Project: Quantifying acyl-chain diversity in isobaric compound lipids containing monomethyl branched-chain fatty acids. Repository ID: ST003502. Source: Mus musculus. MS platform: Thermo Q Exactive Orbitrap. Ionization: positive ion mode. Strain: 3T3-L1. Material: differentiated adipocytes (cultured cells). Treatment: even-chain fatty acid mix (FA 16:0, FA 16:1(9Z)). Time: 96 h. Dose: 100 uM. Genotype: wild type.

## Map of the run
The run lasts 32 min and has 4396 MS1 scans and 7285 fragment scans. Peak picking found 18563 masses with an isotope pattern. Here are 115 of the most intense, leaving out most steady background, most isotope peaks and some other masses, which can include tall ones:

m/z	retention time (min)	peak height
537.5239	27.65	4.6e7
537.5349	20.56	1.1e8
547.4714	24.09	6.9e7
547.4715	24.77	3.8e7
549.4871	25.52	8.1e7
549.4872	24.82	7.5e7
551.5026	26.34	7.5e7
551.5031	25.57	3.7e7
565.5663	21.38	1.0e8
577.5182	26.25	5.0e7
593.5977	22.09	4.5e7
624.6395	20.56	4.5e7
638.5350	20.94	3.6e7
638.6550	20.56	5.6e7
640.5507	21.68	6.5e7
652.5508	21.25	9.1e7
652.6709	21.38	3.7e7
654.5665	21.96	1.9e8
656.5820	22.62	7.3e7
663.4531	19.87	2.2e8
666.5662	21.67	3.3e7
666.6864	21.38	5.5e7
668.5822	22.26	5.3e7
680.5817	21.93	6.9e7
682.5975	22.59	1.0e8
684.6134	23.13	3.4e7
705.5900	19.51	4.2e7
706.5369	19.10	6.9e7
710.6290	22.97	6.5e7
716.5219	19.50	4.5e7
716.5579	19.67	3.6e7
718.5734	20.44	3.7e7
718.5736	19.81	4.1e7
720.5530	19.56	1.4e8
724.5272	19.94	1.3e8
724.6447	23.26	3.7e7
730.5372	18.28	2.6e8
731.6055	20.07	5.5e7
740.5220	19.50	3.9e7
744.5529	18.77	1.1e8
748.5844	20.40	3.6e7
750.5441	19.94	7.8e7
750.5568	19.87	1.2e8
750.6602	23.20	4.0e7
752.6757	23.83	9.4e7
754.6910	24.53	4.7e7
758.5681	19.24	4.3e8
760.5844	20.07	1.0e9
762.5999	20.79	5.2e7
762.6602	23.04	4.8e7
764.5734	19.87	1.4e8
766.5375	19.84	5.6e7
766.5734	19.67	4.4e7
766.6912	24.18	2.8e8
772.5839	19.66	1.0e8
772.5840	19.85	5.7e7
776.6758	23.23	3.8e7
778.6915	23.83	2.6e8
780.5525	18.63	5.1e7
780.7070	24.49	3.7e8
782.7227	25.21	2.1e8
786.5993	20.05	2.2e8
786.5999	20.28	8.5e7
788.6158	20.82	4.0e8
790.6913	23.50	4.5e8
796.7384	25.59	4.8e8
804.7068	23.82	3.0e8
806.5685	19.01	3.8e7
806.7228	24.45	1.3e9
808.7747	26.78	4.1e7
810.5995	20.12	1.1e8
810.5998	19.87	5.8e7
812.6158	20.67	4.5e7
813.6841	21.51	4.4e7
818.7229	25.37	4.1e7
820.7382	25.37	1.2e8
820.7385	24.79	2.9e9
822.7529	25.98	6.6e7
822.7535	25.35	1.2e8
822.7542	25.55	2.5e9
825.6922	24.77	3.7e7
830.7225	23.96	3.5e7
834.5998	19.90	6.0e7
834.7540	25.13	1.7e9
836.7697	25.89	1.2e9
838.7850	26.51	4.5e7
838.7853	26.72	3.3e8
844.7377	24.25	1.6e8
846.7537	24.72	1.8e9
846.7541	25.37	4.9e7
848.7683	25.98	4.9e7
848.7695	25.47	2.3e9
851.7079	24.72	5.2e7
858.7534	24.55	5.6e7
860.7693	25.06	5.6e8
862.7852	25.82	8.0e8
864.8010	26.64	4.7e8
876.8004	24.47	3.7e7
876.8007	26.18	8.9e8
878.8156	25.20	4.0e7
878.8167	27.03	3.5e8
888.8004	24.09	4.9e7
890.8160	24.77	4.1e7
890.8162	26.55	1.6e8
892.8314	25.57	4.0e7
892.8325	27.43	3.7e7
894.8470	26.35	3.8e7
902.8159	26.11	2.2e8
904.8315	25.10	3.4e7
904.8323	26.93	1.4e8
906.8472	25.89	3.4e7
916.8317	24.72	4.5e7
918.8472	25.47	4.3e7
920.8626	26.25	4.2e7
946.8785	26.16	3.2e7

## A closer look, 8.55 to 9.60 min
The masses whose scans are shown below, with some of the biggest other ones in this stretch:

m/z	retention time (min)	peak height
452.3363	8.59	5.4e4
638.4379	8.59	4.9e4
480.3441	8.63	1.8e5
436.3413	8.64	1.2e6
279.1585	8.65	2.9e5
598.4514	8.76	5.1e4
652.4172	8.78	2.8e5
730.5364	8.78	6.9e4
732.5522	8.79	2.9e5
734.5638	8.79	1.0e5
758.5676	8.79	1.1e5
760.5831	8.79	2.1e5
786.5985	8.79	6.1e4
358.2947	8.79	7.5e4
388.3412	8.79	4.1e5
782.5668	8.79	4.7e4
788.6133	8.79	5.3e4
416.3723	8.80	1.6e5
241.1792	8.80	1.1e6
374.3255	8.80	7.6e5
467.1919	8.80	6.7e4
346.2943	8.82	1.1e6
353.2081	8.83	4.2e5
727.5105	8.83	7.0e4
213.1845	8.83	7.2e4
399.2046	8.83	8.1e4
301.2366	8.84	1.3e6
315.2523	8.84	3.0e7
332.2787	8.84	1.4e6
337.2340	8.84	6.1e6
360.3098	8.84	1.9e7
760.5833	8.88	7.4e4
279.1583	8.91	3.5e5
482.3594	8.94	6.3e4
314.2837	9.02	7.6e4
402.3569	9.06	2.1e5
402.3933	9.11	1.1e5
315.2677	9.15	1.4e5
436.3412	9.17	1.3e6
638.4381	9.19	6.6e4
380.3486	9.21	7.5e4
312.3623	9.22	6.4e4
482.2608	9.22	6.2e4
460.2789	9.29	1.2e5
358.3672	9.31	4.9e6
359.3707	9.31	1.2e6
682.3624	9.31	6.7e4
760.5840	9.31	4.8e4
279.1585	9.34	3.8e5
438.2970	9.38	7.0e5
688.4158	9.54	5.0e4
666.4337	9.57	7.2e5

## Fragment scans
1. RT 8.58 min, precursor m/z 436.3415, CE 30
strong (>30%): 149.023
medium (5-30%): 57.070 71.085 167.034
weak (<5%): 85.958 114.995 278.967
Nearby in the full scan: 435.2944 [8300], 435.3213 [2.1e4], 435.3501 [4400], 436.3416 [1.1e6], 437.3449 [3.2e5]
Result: C26H46NO4+; most likely C26H42O4 as [M+NH4]+. No structure assigned. Class: Benzene and substituted derivatives.
Peak assignments: 167.034 C8H7O4+ | 149.023 C8H5O3+ | 71.085 C5H11+ | 57.070 C4H9+
Possible structures for C26H42O4 [M+NH4]+ (probability): Dinonyl phthalate, CCCCCCCCCOC(=O)c1ccccc1C(=O)OCCCCCCCCC, p=11% | Octyl decyl phthalate, CCCCCCCCCCOC(=O)c1ccccc1C(=O)OCCCCCCCC, p=5% | 1-O-heptyl 2-O-undecyl benzene-1,2-dicarboxylate, CCCCCCCCCCCOC(=O)c1ccccc1C(=O)OCCCCCCC, p=4% | bis(2-ethylheptyl) benzene-1,2-dicarboxylate, CCCCCC(CC)COC(=O)c1ccccc1C(=O)OCC(CC)CCCCC, p=3% | other, p=77%

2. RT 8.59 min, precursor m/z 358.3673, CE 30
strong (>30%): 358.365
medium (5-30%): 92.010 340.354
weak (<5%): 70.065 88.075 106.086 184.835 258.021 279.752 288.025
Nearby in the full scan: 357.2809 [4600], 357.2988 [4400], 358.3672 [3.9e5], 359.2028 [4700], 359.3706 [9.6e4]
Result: Ion formula C22H48NO2+; adduct and structure open. A better scan would help confirm this.

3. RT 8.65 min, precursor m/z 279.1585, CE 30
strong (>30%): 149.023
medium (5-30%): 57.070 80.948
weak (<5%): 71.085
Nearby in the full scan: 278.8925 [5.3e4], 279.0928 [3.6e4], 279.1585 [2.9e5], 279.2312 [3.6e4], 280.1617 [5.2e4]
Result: [M+H]+ of C16H22O4; best candidate, uncertain: MEHP, CCCCC(CC)COC(=O)c1ccccc1C(=O)O. Class: Benzene and substituted derivatives.
Peak assignments: 149.023 C8H5O3+ | 71.085 C5H11+ | 57.070 C4H9+
Possible structures for C16H22O4 [M+H]+ (probability): MEHP, CCCCC(CC)COC(=O)c1ccccc1C(=O)O, p=65% | Octyl hydrogen phthalate, CCCCCCCCOC(=O)c1ccccc1C(=O)O, p=4% | other, p=31%

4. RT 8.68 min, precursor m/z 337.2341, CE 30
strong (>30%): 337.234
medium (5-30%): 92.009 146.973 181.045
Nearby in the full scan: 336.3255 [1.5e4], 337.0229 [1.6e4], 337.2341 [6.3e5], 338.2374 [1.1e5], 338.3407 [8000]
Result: Ion formula C18H34NaO4+; adduct and structure open. This ion alone may not settle the call.

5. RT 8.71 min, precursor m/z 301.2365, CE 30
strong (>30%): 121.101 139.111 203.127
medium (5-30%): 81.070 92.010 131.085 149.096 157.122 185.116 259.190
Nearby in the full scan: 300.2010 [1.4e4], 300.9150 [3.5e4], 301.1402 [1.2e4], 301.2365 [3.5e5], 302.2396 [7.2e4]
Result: C17H33O4+; most likely C17H32O4 as [M+H]+. No structure assigned. Class: Fatty Acyls.
Peak assignments: 259.190 C14H27O4+ | 203.127 C10H19O4+ | 185.116 C10H17O3+ | 157.122 C9H17O2+ | 149.096 C10H13O+ | 139.111 C9H15O+ | 131.085 C10H11+ | 121.101 C9H13+ | 81.070 C6H9+
Possible structures for C17H32O4 [M+H]+ (probability): 10-O-butyl 1-O-propyl decanedioate, CCCCOC(=O)CCCCCCCCC(=O)OCCC, p=23% | 10-O-(2-methylpropyl) 1-O-propyl decanedioate, CCCOC(=O)CCCCCCCCC(=O)OCC(C)C, p=3% | other, p=74%

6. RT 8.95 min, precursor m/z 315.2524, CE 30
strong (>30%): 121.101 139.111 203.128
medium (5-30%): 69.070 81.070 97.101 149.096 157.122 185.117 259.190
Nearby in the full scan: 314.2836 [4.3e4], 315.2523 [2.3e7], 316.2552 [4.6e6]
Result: This mass peaks at the same time as that of scan 4, and the two masses fit one molecule, C18H34O4, as [M+Na]+ there and [M+H]+ here. Level 2: Dibutyl sebacate | C18H34O4 | [M+H]+ | CCCCOC(=O)CCCCCCCCC(=O)OCCCC A positional isomer or stereoisomer could give the same spectrum. Belongs to Lipids and lipid-like molecules / Fatty Acyls.
Peak assignments: 259.190 C14H27O4+ from *OC(=O)CCCCCCCCC(=O)OCCCC | 203.128 C10H19O4+ | 185.117 C10H17O3+ | 157.122 C9H17O2+ from *CCCCC(=O)OCCCC | 149.096 C10H13O+ | 139.111 C9H15O+ | 121.101 C9H13+ | 97.101 C7H13+ | 81.070 C6H9+ | 69.070 C5H9+

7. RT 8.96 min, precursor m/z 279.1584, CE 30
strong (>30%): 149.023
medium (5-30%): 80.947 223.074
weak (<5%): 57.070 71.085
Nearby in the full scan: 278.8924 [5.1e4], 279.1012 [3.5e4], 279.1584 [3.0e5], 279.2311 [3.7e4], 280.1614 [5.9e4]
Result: C16H23O4+; most likely C16H22O4 as [M+H]+. No structure assigned. Class: Benzene and substituted derivatives.
Peak assignments: 149.023 C8H5O3+ | 71.085 C5H11+ | 57.070 C4H9+

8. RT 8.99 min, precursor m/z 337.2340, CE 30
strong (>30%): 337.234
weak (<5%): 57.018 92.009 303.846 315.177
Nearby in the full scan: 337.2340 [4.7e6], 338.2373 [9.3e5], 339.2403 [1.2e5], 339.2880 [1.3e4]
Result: Elutes with scan 6, and together they fit one molecule, C18H34O4, as [M+H]+ there and [M+Na]+ here. The ion is then C18H34NaO4+.

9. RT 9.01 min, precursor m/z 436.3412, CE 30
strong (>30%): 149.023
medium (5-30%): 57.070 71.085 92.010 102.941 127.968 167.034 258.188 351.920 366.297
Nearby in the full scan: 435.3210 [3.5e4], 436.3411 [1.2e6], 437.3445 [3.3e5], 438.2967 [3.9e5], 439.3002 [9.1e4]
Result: C26H46NO4+; most likely C26H42O4 as [M+NH4]+. No structure assigned. Class: Benzene and substituted derivatives.
Peak assignments: 167.034 C8H7O4+ | 149.023 C8H5O3+ | 71.085 C5H11+ | 57.070 C4H9+
Possible structures for C26H42O4 [M+NH4]+ (probability): Dinonyl phthalate, CCCCCCCCCOC(=O)c1ccccc1C(=O)OCCCCCCCCC, p=11% | Octyl decyl phthalate, CCCCCCCCCCOC(=O)c1ccccc1C(=O)OCCCCCCCC, p=5% | 1-O-heptyl 2-O-undecyl benzene-1,2-dicarboxylate, CCCCCCCCCCCOC(=O)c1ccccc1C(=O)OCCCCCCC, p=4% | bis(2-ethylheptyl) benzene-1,2-dicarboxylate, CCCCCC(CC)COC(=O)c1ccccc1C(=O)OCC(CC)CCCCC, p=3% | other, p=77%

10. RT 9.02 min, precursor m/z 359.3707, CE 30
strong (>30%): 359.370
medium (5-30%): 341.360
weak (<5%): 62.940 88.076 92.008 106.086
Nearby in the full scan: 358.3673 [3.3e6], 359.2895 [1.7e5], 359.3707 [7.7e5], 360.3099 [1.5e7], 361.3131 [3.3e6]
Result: Ion formula C22H48NO2+; adduct and structure open. The selected precursor is its M+1 isotope peak.

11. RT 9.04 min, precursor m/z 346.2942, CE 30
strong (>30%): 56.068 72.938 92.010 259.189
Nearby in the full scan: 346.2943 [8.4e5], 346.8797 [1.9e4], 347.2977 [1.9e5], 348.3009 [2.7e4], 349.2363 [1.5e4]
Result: Best ion formula, uncertain: C19H40NO4+.
Peak assignments: 259.189 C14H27O4+
Possible structures for C19H36O4 [M+NH4]+ (probability): 2-octanoyloxypropyl octanoate, CCCCCCCC(=O)OCC(C)OC(=O)CCCCCCC, p=19% | other, p=81%

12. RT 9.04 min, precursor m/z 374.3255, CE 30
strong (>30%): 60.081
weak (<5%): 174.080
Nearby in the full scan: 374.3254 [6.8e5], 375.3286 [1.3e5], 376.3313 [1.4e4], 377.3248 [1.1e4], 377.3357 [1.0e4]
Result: Best ion formula, uncertain: C21H44NO4+.
Peak assignments: 60.081 C3H10N+

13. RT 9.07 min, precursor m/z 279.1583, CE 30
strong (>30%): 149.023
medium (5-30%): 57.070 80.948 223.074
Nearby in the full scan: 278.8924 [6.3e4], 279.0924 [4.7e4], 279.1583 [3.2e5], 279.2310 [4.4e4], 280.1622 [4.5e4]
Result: C16H23O4+; most likely C16H22O4 as [M+H]+. No structure assigned. Class: Benzene and substituted derivatives.
Peak assignments: 149.023 C8H5O3+ | 57.070 C4H9+

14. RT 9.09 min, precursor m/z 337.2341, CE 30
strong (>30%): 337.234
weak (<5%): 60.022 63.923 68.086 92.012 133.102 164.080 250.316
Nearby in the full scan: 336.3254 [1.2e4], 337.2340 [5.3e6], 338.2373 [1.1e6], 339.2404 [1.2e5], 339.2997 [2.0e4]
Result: Elutes with scan 6, and the two masses fit one molecule, C18H34O4, as [M+H]+ there and [M+Na]+ here. So this ion is probably C18H34NaO4+.

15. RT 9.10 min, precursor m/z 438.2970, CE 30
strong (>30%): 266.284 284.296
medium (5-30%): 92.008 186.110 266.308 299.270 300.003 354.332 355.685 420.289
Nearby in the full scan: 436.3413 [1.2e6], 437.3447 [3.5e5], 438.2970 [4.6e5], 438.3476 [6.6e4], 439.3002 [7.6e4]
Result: C21H45NO6P+; most likely C21H44NO6P as [M+H]+. No structure assigned. Class: Glycerophospholipids. A better scan would help confirm this.
Peak assignments: 266.284 C18H36N+
Possible structures for C21H44NO6P [M+H]+ (probability): CCCCCCCCCCCCCC=CCC(N)COP(=O)(O)OCC(O)CO (in silico), p=8% | CCCCCCCCCCCCCCC=CNCCOP(=O)(O)OCC(O)CO (in silico), p=3% | other, p=89%

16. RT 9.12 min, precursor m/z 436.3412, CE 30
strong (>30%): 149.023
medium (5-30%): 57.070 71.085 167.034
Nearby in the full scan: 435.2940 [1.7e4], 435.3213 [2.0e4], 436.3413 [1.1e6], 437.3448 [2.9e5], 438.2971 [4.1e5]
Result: C26H46NO4+; most likely C26H42O4 as [M+NH4]+. No structure assigned. Class: Benzene and substituted derivatives.
Peak assignments: 167.034 C8H7O4+ | 149.023 C8H5O3+ | 71.085 C5H11+ | 57.070 C4H9+
Possible structures for C26H42O4 [M+NH4]+ (probability): Dinonyl phthalate, CCCCCCCCCOC(=O)c1ccccc1C(=O)OCCCCCCCCC, p=11% | Octyl decyl phthalate, CCCCCCCCCCOC(=O)c1ccccc1C(=O)OCCCCCCCC, p=5% | 1-O-heptyl 2-O-undecyl benzene-1,2-dicarboxylate, CCCCCCCCCCCOC(=O)c1ccccc1C(=O)OCCCCCCC, p=4% | bis(2-ethylheptyl) benzene-1,2-dicarboxylate, CCCCCC(CC)COC(=O)c1ccccc1C(=O)OCC(CC)CCCCC, p=3% | other, p=77%

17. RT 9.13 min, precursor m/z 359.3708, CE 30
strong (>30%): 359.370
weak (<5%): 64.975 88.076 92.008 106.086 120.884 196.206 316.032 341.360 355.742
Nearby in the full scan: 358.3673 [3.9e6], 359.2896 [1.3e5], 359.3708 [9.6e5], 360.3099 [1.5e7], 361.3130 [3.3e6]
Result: Ion formula C22H48NO2+; adduct and structure open. The selected precursor is its M+1 isotope peak.

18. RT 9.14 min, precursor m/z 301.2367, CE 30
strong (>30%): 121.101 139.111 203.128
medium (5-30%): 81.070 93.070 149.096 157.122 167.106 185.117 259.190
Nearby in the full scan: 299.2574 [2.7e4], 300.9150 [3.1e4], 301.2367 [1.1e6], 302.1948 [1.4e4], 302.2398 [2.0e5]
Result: C17H33O4+; most likely C17H32O4 as [M+H]+. No structure assigned. Class: Fatty Acyls.
Peak assignments: 259.190 C14H27O4+ | 203.128 C10H19O4+ | 185.117 C10H17O3+ | 157.122 C9H17O2+ | 149.096 C10H13O+ | 139.111 C9H15O+ | 121.101 C9H13+ | 93.070 C7H9+ | 81.070 C6H9+
Possible structures for C17H32O4 [M+H]+ (probability): 10-O-butyl 1-O-propyl decanedioate, CCCCOC(=O)CCCCCCCCC(=O)OCCC, p=23% | 10-O-(2-methylpropyl) 1-O-propyl decanedioate, CCCOC(=O)CCCCCCCCC(=O)OCC(C)C, p=3% | other, p=74%

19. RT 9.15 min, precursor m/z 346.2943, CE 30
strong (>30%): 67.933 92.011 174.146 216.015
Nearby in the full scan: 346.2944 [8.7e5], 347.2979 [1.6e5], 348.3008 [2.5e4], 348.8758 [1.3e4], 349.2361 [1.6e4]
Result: Best ion formula, uncertain: C19H40NO4+. Much of the strong signal is not assigned to this ion.

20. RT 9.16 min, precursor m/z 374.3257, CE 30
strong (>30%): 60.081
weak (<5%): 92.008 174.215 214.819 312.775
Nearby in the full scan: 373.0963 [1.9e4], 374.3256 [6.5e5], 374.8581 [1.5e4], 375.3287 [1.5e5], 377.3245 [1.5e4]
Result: Best ion formula, uncertain: C21H44NO4+.
Peak assignments: 60.081 C3H10N+

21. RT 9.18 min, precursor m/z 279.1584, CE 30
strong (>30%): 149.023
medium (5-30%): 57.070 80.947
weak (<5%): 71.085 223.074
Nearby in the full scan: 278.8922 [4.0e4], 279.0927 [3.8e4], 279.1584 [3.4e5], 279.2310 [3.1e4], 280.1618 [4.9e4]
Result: [M+H]+ of C16H22O4; best candidate, uncertain: MEHP, CCCCC(CC)COC(=O)c1ccccc1C(=O)O. Class: Benzene and substituted derivatives.
Peak assignments: 149.023 C8H5O3+ | 57.070 C4H9+
Possible structures for C16H22O4 [M+H]+ (probability): MEHP, CCCCC(CC)COC(=O)c1ccccc1C(=O)O, p=65% | Octyl hydrogen phthalate, CCCCCCCCOC(=O)c1ccccc1C(=O)O, p=4% | other, p=31%

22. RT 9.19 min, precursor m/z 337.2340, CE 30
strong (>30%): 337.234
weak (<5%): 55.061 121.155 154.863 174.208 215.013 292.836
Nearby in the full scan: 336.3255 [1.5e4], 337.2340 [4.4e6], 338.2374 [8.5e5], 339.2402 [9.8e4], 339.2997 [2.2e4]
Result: This mass peaks at the same time as that of scan 6, and together they fit one molecule, C18H34O4, as [M+H]+ there and [M+Na]+ here. So this ion is probably C18H34NaO4+.

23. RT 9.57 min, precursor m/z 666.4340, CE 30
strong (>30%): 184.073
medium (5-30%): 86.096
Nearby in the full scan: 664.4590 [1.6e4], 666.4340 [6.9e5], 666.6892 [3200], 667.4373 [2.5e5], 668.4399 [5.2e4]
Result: Tentatively the lipid PC 25:1;O2 (C33H64NO10P, [M+H]+).
Peak assignments: 184.073 C5H15NO4P+ | 86.096 C5H12N+

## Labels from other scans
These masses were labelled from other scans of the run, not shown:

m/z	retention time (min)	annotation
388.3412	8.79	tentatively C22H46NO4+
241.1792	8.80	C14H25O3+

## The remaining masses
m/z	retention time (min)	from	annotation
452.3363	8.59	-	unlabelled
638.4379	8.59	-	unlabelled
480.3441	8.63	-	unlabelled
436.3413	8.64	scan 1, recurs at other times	probably C26H42O4 [M+NH4]+ (perhaps background, or a peak's tail)
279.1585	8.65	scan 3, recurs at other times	tentatively MEHP, C16H22O4 [M+H]+, usually a lab contaminant (perhaps background, or a peak's tail)
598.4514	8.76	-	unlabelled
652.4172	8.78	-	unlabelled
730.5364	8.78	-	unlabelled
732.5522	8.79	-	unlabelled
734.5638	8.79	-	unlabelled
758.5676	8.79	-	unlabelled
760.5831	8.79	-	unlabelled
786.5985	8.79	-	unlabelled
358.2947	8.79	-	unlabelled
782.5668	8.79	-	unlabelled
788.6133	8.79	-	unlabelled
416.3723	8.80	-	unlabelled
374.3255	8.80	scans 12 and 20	tentatively C21H44NO4+
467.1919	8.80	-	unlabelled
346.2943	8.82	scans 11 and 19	tentatively C19H40NO4+
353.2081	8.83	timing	probably [M+K]+ of the molecule that gives 315.2523 (putatively Dibutyl sebacate), usually a lab contaminant
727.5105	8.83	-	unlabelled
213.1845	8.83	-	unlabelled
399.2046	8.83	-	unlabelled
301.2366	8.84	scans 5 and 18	probably C17H32O4 [M+H]+
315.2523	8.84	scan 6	putatively Dibutyl sebacate, C18H34O4 [M+H]+, usually a lab contaminant
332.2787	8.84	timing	probably [M+NH4]+ of the molecule that gives 315.2523 (putatively Dibutyl sebacate), usually a lab contaminant
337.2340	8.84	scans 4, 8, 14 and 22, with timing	probably [M+Na]+ of the molecule that gives 315.2523 (putatively Dibutyl sebacate), usually a lab contaminant
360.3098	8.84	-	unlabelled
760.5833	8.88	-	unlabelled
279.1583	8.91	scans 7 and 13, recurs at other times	probably C16H22O4 [M+H]+ (perhaps background, or a peak's tail)
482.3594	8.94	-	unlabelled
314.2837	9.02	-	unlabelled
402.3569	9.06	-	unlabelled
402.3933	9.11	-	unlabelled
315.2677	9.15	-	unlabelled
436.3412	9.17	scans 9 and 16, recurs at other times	probably C26H42O4 [M+NH4]+ (perhaps background, or a peak's tail)
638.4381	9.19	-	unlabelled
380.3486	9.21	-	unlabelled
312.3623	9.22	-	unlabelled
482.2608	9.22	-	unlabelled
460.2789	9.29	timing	probably [M+Na]+ of the molecule that gives 438.2970 (C21H44NO6P)
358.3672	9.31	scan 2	probably C22H48NO2+
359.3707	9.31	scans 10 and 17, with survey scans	probably an isotope peak of 358.3672
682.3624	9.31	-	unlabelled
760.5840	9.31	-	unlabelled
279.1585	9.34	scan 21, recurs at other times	tentatively MEHP, C16H22O4 [M+H]+, usually a lab contaminant (perhaps background, or a peak's tail)
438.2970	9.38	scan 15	probably C21H44NO6P [M+H]+
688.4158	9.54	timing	probably [M+Na]+ of the molecule that gives 666.4337 (tentatively PC 25:1;O2)
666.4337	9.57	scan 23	tentatively PC 25:1;O2, C33H64NO10P [M+H]+

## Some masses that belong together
- At 8.84 min, 4 masses probably come from one molecule, putatively Dibutyl sebacate (C18H34O4), usually a lab contaminant: 315.2523 [M+H]+, 337.2340 [M+Na]+, 332.2787 [M+NH4]+ and 353.2081 [M+K]+.
- At 9.38 min, 2 masses probably come from one molecule, C21H44NO6P: 438.2970 [M+H]+ and 460.2789 [M+Na]+.
- At 9.57 min, 2 masses probably come from one molecule, tentatively PC 25:1;O2 (C33H64NO10P): 666.4337 [M+H]+ and 688.4158 [M+Na]+.